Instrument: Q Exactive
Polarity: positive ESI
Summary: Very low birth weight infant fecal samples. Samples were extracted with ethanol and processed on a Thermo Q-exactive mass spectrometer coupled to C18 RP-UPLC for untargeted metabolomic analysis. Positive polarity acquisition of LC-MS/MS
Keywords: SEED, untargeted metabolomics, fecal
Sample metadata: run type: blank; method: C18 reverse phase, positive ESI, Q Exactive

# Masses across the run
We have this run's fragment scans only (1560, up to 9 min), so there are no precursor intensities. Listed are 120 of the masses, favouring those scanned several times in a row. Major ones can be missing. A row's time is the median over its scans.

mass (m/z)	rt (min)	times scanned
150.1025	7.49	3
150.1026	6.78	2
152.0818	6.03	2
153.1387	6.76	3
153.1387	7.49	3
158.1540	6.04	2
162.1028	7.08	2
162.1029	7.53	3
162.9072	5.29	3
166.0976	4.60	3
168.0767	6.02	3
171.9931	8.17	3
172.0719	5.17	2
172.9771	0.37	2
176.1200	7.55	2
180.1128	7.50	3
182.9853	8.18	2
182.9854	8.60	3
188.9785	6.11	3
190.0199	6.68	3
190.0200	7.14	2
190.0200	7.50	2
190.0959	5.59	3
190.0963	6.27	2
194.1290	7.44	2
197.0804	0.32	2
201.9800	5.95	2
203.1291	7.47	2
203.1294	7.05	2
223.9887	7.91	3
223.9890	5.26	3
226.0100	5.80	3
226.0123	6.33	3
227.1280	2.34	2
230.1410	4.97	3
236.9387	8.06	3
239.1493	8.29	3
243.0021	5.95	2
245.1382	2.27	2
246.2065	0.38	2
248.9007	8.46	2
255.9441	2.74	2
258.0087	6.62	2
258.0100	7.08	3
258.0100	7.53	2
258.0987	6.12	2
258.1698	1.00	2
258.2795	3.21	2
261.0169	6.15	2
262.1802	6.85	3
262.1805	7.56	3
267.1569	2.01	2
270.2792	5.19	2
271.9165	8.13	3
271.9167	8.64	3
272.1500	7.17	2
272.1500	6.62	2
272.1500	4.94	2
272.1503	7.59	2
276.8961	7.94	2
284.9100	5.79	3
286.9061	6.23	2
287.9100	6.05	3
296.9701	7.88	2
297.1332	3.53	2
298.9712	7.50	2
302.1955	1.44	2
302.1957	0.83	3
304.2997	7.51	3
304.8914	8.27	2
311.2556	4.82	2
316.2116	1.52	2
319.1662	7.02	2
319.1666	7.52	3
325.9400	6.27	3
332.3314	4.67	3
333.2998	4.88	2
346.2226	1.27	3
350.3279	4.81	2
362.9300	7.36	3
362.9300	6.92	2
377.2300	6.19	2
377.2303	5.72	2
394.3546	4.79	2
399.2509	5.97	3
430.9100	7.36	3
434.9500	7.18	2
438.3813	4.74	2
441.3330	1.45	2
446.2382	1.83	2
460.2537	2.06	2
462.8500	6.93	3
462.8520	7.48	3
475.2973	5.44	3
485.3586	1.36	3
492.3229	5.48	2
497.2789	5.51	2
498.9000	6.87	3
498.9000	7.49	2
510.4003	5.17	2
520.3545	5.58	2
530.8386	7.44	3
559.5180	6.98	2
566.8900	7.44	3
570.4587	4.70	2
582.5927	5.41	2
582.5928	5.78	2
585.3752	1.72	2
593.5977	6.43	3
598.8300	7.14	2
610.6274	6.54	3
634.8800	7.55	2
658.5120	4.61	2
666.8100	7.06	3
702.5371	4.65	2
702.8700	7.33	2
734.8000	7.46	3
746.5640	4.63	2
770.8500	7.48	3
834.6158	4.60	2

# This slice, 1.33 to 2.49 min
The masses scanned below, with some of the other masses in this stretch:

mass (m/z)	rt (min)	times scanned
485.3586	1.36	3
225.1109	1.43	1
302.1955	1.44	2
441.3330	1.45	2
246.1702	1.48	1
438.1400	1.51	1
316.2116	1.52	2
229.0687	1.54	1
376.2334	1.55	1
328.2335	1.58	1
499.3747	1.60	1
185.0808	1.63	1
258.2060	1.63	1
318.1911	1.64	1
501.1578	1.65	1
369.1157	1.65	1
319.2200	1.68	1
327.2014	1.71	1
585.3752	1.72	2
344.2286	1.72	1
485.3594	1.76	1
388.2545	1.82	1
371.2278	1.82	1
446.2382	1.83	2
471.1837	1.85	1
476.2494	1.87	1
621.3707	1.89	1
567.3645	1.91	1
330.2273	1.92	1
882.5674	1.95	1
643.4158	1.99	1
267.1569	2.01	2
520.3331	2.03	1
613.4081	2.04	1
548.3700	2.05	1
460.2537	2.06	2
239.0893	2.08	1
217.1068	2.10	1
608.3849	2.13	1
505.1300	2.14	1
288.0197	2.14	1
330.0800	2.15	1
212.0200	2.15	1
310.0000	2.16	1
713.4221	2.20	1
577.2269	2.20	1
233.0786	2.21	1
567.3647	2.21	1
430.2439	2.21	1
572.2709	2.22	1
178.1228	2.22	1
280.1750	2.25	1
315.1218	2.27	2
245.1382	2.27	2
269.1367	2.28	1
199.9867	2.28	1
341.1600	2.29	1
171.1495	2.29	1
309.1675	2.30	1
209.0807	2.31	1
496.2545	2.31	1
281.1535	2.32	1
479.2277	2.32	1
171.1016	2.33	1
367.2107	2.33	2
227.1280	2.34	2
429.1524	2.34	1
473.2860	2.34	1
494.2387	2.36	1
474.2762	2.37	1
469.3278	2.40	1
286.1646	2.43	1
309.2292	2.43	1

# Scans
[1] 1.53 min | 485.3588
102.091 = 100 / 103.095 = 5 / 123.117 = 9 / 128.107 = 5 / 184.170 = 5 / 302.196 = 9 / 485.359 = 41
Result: Likely CC1(C)CC(OC(=O)CCC(=O)OC2CC(C)(C)N(CCO)C(C)(C)C2)CC(C)(C)N1CCO (C26H48N2O6, [M+H]+).
Annotated peaks:
- 102.091: C5H12NO+
- 123.117: C9H15+
- 128.107: C7H14NO+
- 184.170: C11H22NO+ (piece *C1CC(C)(C)N(CCO)C(C)(C)C1)
- 302.196: C15H28NO5+ (piece *OC(=O)CCC(=O)OC1CC(C)(C)N(CCO)C(C)(C)C1)
- 485.359: precursor
Possible structures for C26H48N2O6 [M+H]+ (probability):
- 72% CC1(C)CC(OC(=O)CCC(=O)OC2CC(C)(C)N(CCO)C(C)(C)C2)CC(C)(C)N1CCO
- 4% CCON1C(C)(C)CC(OC(=O)CCC(=O)OC2CC(C)(C)N(OCC)C(C)(C)C2)CC1(C)C
- 24% other

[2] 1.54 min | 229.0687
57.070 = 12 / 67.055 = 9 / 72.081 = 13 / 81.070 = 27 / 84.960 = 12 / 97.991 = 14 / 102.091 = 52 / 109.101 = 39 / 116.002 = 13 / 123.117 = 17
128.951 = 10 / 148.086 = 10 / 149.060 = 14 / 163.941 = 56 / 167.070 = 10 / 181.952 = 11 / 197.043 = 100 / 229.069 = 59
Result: Ion formula C8H14NaO6+; adduct and structure open. This scan alone may not settle the call.

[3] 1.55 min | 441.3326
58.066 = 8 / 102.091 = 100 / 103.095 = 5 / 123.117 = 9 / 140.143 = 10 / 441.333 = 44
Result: C24H45N2O5+; most likely C24H44N2O5 as [M+H]+. No structure assigned.
Annotated peaks:
- 58.066: C3H8N+
- 102.091: C5H12NO+
- 123.117: C9H15+
- 140.143: C9H18N+
- 441.333: precursor
Possible structures for C24H44N2O5 [M+H]+ (probability):
- 16% CC1(C)CC(OC(=O)CCC(=O)OC2CC(C)(C)N(CCO)C(C)(C)C2)CC(C)(C)N1 (in silico)
- 84% other

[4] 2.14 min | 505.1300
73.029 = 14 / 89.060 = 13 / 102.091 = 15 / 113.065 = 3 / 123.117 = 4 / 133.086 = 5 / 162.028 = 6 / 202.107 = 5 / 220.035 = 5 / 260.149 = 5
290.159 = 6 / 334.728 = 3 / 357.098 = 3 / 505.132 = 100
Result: Ion formula C22H26NaO12+; adduct and structure open. This scan alone may not settle the call.
Annotated peaks:
- 73.029: C3H5O2+
- 89.060: C4H9O2+
- 123.117: C9H15+
- 133.086: C6H13O3+
- 162.028: C7H7NaO3+•
- 220.035: C9H9NaO5+•
- 357.098: C19H17O7+
- 505.132: precursor

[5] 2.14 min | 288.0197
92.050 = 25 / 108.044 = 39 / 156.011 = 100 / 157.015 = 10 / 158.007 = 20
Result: [M+H]+ of C10H10ClN3O3S; best candidate, uncertain: Cc1onc(NS(=O)(=O)c2ccc(N)cc2)c1Cl.
Annotated peaks:
- 92.050: C6H6N+
- 108.044: C6H6NO+
- 156.011: C6H6NO2S+
Possible structures for C10H10ClN3O3S [M+H]+ (probability):
- 67% Cc1onc(NS(=O)(=O)c2ccc(N)cc2)c1Cl
- 33% other

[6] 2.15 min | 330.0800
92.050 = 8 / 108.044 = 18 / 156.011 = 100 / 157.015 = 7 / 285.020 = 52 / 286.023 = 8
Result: Ranked ion formulas (unconfirmed): C17H16NO4S+ 0.76. The first would be C17H15NO4S as [M+H]+. Under C17H16NO4S+: assigned ions: 285.020 C15H9O4S+, 156.011 C6H6NO2S+, 108.044 C6H6NO+, 92.050 C6H6N+.

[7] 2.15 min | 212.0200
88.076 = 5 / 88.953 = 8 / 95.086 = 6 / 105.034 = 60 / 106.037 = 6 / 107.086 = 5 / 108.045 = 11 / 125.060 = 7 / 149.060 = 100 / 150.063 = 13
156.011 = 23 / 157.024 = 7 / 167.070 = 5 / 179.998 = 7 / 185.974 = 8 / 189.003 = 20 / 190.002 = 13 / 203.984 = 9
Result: Unassigned.

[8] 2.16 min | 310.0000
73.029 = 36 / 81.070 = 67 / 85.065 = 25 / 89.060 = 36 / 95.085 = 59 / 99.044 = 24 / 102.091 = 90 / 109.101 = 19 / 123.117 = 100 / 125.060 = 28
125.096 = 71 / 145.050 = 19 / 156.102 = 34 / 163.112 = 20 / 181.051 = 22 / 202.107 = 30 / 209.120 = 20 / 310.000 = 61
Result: Elutes with scan 5, and the two masses fit one molecule, C10H10ClN3O3S, as [M+H]+ there and [M+Na]+ here. Without that clue: Small ions: 109.101 C8H13+, 95.085 C7H11+, 89.060 C4H9O2+, 81.070 C6H9+, 73.029 C3H5O2+.

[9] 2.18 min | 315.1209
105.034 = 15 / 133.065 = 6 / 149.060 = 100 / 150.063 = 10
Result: Likely Diethylene glycol dibenzoate, O=C(OCCOCCOC(=O)c1ccccc1)c1ccccc1 (C18H18O5, [M+H]+).
Annotated peaks:
- 105.034: C7H5O+ benzoyl
- 133.065: C9H9O+
- 149.060: C9H9O2+ (piece *CCOC(=O)c1ccccc1)
Possible structures for C18H18O5 [M+H]+ (probability):
- 84% Diethylene glycol dibenzoate, O=C(OCCOCCOC(=O)c1ccccc1)c1ccccc1
- 16% other

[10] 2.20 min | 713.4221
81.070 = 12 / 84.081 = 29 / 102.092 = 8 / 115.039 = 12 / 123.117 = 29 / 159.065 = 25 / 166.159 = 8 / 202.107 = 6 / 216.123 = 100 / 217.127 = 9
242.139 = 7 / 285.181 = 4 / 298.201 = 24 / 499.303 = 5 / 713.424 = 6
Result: Best ion formula, uncertain: C36H61N2O12+.
Annotated peaks:
- 81.070: C6H9+
- 84.081: C5H10N+
- 102.092: C5H12NO+
- 115.039: C5H7O3+
- 123.117: C9H15+
- 159.065: C7H11O4+
- 166.159: C11H20N+
- 202.107: C9H16NO4+
- 216.123: C10H18NO4+
- 242.139: C12H20NO4+
- 285.181: C14H25N2O4+
- 298.201: C16H28NO4+
- 499.303: C25H43N2O8+
- 713.424: precursor

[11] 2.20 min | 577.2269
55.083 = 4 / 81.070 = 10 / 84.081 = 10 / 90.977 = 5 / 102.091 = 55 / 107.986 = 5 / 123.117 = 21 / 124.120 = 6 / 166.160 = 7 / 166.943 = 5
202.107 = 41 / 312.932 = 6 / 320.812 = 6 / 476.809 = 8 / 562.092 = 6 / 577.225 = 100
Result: Small ions: 166.160 C11H20N+, 123.117 C9H15+, 84.081 C5H10N+, 81.070 C6H9+.

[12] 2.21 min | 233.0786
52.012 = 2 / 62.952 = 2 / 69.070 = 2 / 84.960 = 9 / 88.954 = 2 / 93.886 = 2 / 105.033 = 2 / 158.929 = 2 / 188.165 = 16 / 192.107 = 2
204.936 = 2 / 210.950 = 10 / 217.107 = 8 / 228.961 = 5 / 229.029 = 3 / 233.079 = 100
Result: Reads as inorganic or metal-containing ion. This scan alone may not settle the call.

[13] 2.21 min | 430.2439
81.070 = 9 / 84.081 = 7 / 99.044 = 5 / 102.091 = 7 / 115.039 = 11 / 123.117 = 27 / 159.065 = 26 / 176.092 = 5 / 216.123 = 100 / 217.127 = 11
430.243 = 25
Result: Likely COC(=O)CCC(=O)OCCN1C(C)(C)CC(OC(=O)CCC(=O)OC)CC1(C)C (C21H35NO8, [M+H]+). Class: Carboxylic acids and derivatives.
Annotated peaks:
- 81.070: C6H9+
- 84.081: C5H10N+ tetrahydropyridinium (piperidine type)
- 99.044: C5H7O2+
- 102.091: C5H12NO+
- 115.039: C5H7O3+ (piece *C(=O)CCC(=O)OC)
- 123.117: C9H15+
- 159.065: C7H11O4+ (piece *CCOC(=O)CCC(=O)OC)
- 176.092: C7H14NO4+
- 216.123: C10H18NO4+
- 430.243: precursor
Possible structures for C21H35NO8 [M+H]+ (probability):
- 78% COC(=O)CCC(=O)OCCN1C(C)(C)CC(OC(=O)CCC(=O)OC)CC1(C)C
- 22% other

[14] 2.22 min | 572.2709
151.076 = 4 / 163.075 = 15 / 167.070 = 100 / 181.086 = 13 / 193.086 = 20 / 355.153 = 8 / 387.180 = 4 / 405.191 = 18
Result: [M+NH4]+ of C27H38O12; a weak lead is Ssioriside, COc1cc(CC(CO)C(COC2OCC(O)C(O)C2O)Cc2cc(OC)c(O)c(OC)c2)cc(OC)c1O or something close to it. Class: Lignan glycosides.
Annotated peaks:
- 151.076: C9H11O2+
- 163.075: C10H11O2+
- 167.070: C9H11O3+
- 181.086: C10H13O3+
- 193.086: C11H13O3+
- 405.191: C22H29O7+

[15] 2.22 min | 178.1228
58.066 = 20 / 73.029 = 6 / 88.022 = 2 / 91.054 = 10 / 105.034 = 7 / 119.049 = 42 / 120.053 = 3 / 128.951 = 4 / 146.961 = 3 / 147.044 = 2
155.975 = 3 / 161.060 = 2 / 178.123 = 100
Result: C11H16NO+; most likely C11H16NO as [M]+. No structure assigned.
Annotated peaks:
- 58.066: C3H8N+
- 91.054: C7H7+ (C4H9NO lost)
- 105.034: C7H5O+ (C4H11N lost)
- 119.049: C8H7O+ (C3H9N lost)
- 178.123: precursor
Possible structures for C11H16NO [M]+ (probability):
- 53% trimethyl(phenacyl)azanium, C[N+](C)(C)CC(=O)c1ccccc1
- 47% other

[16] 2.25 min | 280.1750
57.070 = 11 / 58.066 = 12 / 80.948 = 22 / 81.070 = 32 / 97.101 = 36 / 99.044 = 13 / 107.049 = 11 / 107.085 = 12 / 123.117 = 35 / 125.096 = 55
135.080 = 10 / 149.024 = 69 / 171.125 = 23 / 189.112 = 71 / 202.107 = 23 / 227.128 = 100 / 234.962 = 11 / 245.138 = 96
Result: Best ion formula, uncertain: C12H26NO6+.
Annotated peaks:
- 57.070: C4H9+
- 81.070: C6H9+
- 97.101: C7H13+
- 99.044: C5H7O2+
- 107.049: C7H7O+
- 107.085: C8H11+
- 123.117: C9H15+
- 125.096: C8H13O+
- 135.080: C9H11O+
- 189.112: C9H17O4+ (C3H9NO2 lost)
- 202.107: C9H16NO4+
- 227.128: C12H19O4+ (2 H2O + NH3 lost)
- 245.138: C12H21O5+ (H2O + NH3 lost)

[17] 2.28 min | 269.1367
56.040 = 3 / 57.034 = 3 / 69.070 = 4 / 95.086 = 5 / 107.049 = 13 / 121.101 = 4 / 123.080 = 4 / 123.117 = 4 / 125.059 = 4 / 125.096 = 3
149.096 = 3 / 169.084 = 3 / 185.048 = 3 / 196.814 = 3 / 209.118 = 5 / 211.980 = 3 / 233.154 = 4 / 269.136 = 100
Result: Ranked ion formulas (unconfirmed): C14H21O5+ 0.10. Small ions: 123.117 C9H15+, 95.086 C7H11+, 69.070 C5H9+, 57.034 C3H5O+.

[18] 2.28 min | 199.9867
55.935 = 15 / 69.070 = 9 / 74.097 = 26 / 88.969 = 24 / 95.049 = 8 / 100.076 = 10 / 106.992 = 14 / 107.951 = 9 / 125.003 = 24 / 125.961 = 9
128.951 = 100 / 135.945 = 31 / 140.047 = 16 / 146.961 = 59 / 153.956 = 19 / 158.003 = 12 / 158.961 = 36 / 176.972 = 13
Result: Reads as inorganic or metal-containing ion.

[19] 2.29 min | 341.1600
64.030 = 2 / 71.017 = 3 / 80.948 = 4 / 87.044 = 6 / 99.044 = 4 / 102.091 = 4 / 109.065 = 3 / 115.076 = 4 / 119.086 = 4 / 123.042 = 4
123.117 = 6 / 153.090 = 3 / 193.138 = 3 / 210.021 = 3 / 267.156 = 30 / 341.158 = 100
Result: Small ions: 123.117 C9H15+, 119.086 C9H11+, 87.044 C4H7O2+.

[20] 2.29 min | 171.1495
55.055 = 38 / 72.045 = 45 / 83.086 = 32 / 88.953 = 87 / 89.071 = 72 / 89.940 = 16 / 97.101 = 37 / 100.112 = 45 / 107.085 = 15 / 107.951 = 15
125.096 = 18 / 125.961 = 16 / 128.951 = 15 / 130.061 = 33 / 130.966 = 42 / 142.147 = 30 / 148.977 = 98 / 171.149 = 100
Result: C9H19N2O+; most likely C9H18N2O as [M+H]+. No structure assigned.

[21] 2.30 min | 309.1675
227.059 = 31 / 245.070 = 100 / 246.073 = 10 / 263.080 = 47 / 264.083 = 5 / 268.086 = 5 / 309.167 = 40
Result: Ion formula C15H26NaO5+; adduct and structure open. This ion alone may not settle the call. Much of the strong signal is not assigned to this ion.

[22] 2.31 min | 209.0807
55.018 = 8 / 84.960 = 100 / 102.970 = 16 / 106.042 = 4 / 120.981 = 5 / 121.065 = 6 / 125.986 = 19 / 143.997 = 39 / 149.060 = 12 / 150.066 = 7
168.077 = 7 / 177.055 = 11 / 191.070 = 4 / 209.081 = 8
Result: Ion formula C11H13O4+; adduct and structure open. This scan alone may not settle the call. Much of the strong signal is not assigned to this ion.

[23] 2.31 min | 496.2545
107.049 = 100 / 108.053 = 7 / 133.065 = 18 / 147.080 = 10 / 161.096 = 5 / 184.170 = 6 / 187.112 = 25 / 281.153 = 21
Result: [M+NH4]+ of C25H34O9; a weak lead is OCC1OC(OC(CCc2ccc(O)cc2)CC(O)CCc2ccc(O)cc2)C(O)C(O)C1O or something close to it.
Annotated peaks:
- 107.049: C7H7O+
- 133.065: C9H9O+
- 147.080: C10H11O+
- 161.096: C11H13O+
- 184.170: C11H22NO+
- 187.112: C13H15O+

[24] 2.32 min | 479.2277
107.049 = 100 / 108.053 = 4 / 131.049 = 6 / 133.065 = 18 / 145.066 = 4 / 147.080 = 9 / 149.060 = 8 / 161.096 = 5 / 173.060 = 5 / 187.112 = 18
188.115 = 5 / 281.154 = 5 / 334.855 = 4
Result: Comes out with scan 23, and the two masses fit one molecule, C25H34O9, as [M+NH4]+ there and [M+H]+ here. [M+H]+ of C25H34O9; a weak lead is OCC1OC(OC(CCc2ccc(O)cc2)CC(O)CCc2ccc(O)cc2)C(O)C(O)C1O or something close to it.
Annotated peaks:
- 107.049: C7H7O+
- 131.049: C9H7O+
- 133.065: C9H9O+
- 145.066: C10H9O+
- 147.080: C10H11O+
- 149.060: C9H9O2+
- 161.096: C11H13O+
- 173.060: C11H9O2+
- 187.112: C13H15O+
- 281.154: C19H21O2+

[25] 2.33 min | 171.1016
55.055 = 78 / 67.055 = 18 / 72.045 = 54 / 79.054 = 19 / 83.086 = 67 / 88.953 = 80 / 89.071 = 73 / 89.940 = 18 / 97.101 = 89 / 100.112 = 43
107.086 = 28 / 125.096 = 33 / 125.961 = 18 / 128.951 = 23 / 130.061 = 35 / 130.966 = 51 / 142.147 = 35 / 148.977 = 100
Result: Ion formula C9H15O3+; adduct and structure open. This scan alone may not settle the call. Much of the strong signal is not assigned to this ion.

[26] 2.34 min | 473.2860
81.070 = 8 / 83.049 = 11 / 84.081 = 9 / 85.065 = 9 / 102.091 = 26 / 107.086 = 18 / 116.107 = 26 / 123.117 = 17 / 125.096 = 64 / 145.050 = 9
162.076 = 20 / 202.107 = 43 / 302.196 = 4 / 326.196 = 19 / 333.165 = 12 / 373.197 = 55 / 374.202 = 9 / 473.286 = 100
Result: Ranked ion formulas (unconfirmed): C23H41N2O8+ 0.22. Small ions: 123.117 C9H15+, 107.086 C8H11+, 84.081 C5H10N+, 81.070 C6H9+.

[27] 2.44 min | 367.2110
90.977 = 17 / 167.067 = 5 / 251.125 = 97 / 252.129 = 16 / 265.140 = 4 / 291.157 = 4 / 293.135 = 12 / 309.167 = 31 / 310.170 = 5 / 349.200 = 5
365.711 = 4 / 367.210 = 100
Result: C18H32NaO6+; most likely C18H32O6 as [M+Na]+. No structure assigned.
Annotated peaks:
- 167.067: C7H12NaO3+
- 251.125: C12H20NaO4+
- 265.140: C13H22NaO4+
- 291.157: C15H24NaO4+ (C3H8O2 lost)
- 293.135: C14H22NaO5+ (C4H10O lost)
- 309.167: C15H26NaO5+ (C3H6O lost)
- 349.200: C18H30NaO5+ (H2O lost)
- 367.210: precursor

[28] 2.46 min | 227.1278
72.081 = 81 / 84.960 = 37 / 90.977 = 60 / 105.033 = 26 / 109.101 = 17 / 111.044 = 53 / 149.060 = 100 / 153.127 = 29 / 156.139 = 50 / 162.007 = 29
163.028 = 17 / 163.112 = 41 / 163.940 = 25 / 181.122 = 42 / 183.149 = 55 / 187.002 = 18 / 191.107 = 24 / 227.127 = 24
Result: Ion formula C12H19O4+; adduct and structure open.

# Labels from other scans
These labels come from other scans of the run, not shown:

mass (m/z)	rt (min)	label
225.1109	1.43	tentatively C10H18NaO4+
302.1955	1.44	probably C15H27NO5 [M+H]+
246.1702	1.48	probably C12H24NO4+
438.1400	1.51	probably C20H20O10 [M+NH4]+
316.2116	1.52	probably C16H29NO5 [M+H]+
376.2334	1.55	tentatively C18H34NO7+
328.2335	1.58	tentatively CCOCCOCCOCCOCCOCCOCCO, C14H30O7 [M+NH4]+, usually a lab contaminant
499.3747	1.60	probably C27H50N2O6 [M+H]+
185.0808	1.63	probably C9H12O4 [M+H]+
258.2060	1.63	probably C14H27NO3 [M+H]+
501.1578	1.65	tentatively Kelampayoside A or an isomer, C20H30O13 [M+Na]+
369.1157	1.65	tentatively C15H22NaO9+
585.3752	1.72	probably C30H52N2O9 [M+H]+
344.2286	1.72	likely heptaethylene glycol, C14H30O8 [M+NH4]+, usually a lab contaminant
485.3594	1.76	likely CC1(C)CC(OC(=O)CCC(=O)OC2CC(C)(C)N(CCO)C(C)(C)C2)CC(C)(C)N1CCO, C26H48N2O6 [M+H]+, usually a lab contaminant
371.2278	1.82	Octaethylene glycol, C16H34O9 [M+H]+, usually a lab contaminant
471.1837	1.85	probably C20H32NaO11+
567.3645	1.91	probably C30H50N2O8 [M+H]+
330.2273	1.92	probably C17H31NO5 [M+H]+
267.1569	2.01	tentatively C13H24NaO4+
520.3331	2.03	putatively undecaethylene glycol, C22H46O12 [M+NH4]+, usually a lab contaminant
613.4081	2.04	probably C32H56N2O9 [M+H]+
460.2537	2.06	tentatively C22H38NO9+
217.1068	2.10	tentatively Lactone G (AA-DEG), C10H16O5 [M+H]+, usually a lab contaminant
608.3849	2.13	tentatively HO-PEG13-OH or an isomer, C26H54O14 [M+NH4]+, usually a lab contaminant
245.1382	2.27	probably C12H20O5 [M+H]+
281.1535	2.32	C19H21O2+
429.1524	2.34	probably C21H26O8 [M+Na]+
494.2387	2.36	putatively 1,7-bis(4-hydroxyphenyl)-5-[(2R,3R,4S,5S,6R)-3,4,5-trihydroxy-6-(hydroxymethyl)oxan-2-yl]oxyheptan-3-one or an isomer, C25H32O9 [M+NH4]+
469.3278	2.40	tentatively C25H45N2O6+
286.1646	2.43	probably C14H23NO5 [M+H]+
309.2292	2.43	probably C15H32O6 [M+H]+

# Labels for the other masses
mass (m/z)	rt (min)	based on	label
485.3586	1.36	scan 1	likely CC1(C)CC(OC(=O)CCC(=O)OC2CC(C)(C)N(CCO)C(C)(C)C2)CC(C)(C)N1CCO, C26H48N2O6 [M+H]+, usually a lab contaminant
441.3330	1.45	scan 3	probably C24H44N2O5 [M+H]+
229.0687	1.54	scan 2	probably C8H14NaO6+
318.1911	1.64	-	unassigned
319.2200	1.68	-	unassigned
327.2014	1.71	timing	probably [M+H]+ of the molecule that gives 344.2286 (likely heptaethylene glycol), usually a lab contaminant
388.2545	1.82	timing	probably [M+NH4]+ of the molecule that gives 371.2278 (Octaethylene glycol), usually a lab contaminant
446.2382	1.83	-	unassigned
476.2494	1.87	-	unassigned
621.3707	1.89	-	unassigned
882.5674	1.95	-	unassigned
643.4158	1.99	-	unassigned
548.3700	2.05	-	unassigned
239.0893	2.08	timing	probably [M+Na]+ of the molecule that gives 217.1068 (tentatively Lactone G (AA-DEG)), usually a lab contaminant
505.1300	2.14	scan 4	probably C22H26NaO12+
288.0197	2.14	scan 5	tentatively Cc1onc(NS(=O)(=O)c2ccc(N)cc2)c1Cl, C10H10ClN3O3S [M+H]+, often an added standard
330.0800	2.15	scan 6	unassigned
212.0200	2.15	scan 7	unassigned
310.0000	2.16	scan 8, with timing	probably [M+Na]+ of the molecule that gives 288.0197 (tentatively Cc1onc(NS(=O)(=O)c2ccc(N)cc2)c1Cl), often an added standard
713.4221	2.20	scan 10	tentatively C36H61N2O12+
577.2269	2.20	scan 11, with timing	probably [M+Na]+ of the molecule that gives 572.2709 (tentatively Ssioriside or an isomer)
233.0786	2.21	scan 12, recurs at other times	probably an inorganic or metal-containing ion (perhaps background, or a peak's tail)
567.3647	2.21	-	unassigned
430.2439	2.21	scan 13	likely COC(=O)CCC(=O)OCCN1C(C)(C)CC(OC(=O)CCC(=O)OC)CC1(C)C, C21H35NO8 [M+H]+, usually a lab contaminant
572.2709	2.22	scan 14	tentatively Ssioriside or an isomer, C27H38O12 [M+NH4]+
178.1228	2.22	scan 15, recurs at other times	probably C11H16NO [M]+ (perhaps background, or a peak's tail)
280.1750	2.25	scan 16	tentatively C12H26NO6+
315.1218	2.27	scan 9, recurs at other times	likely Diethylene glycol dibenzoate, C18H18O5 [M+H]+, usually a lab contaminant (perhaps background, or a peak's tail)
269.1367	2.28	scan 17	unassigned
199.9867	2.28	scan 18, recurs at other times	probably an inorganic or metal-containing ion (perhaps background, or a peak's tail)
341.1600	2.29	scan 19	unassigned
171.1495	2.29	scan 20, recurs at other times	probably C9H18N2O [M+H]+ (perhaps background, or a peak's tail)
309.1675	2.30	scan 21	probably C15H26NaO5+ (the spectrum may be mixed)
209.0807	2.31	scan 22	probably C11H13O4+ (the spectrum may be mixed)
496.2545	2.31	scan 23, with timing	probably [M+NH4]+ of the molecule that gives 479.2277 (C25H34O9)
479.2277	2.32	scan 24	tentatively OCC1OC(OC(CCc2ccc(O)cc2)CC(O)CCc2ccc(O)cc2)C(O)C(O)C1O or an isomer, C25H34O9 [M+H]+
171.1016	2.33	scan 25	probably C9H15O3+ (the spectrum may be mixed)
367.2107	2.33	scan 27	probably C18H32O6 [M+Na]+
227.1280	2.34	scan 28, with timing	probably [M+H-H2O]+ of the molecule that gives 245.1382 (C12H20O5)
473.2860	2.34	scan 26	unassigned
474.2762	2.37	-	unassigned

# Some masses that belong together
- At 1.72 min, 2 masses probably come from one molecule, likely heptaethylene glycol (C14H30O8), usually a lab contaminant: 344.2286 [M+NH4]+ and 327.2014 [M+H]+.
- At 1.82 min, 2 masses probably come from one molecule, Octaethylene glycol (C16H34O9), usually a lab contaminant: 371.2278 [M+H]+ and 388.2545 [M+NH4]+.
- At 2.10 min, 2 masses probably come from one molecule, tentatively Lactone G (AA-DEG) (C10H16O5), usually a lab contaminant: 217.1068 [M+H]+ and 239.0893 [M+Na]+.
- At 2.14 min, 2 masses probably come from one molecule, tentatively Cc1onc(NS(=O)(=O)c2ccc(N)cc2)c1Cl (C10H10ClN3O3S), often an added standard: 288.0197 [M+H]+ and 310.0000 [M+Na]+.
- At 2.22 min, 2 masses probably come from one molecule, tentatively Ssioriside or an isomer (C27H38O12): 572.2709 [M+NH4]+ and 577.2269 [M+Na]+.
- At 2.27 min, 2 masses probably come from one molecule, C12H20O5: 245.1382 [M+H]+ and 227.1280 [M+H-H2O]+.
- At 2.32 min, 2 masses probably come from one molecule, tentatively OCC1OC(OC(CCc2ccc(O)cc2)CC(O)CCc2ccc(O)cc2)C(O)C(O)C1O or an isomer (C25H34O9): 479.2277 [M+H]+ and 496.2545 [M+NH4]+.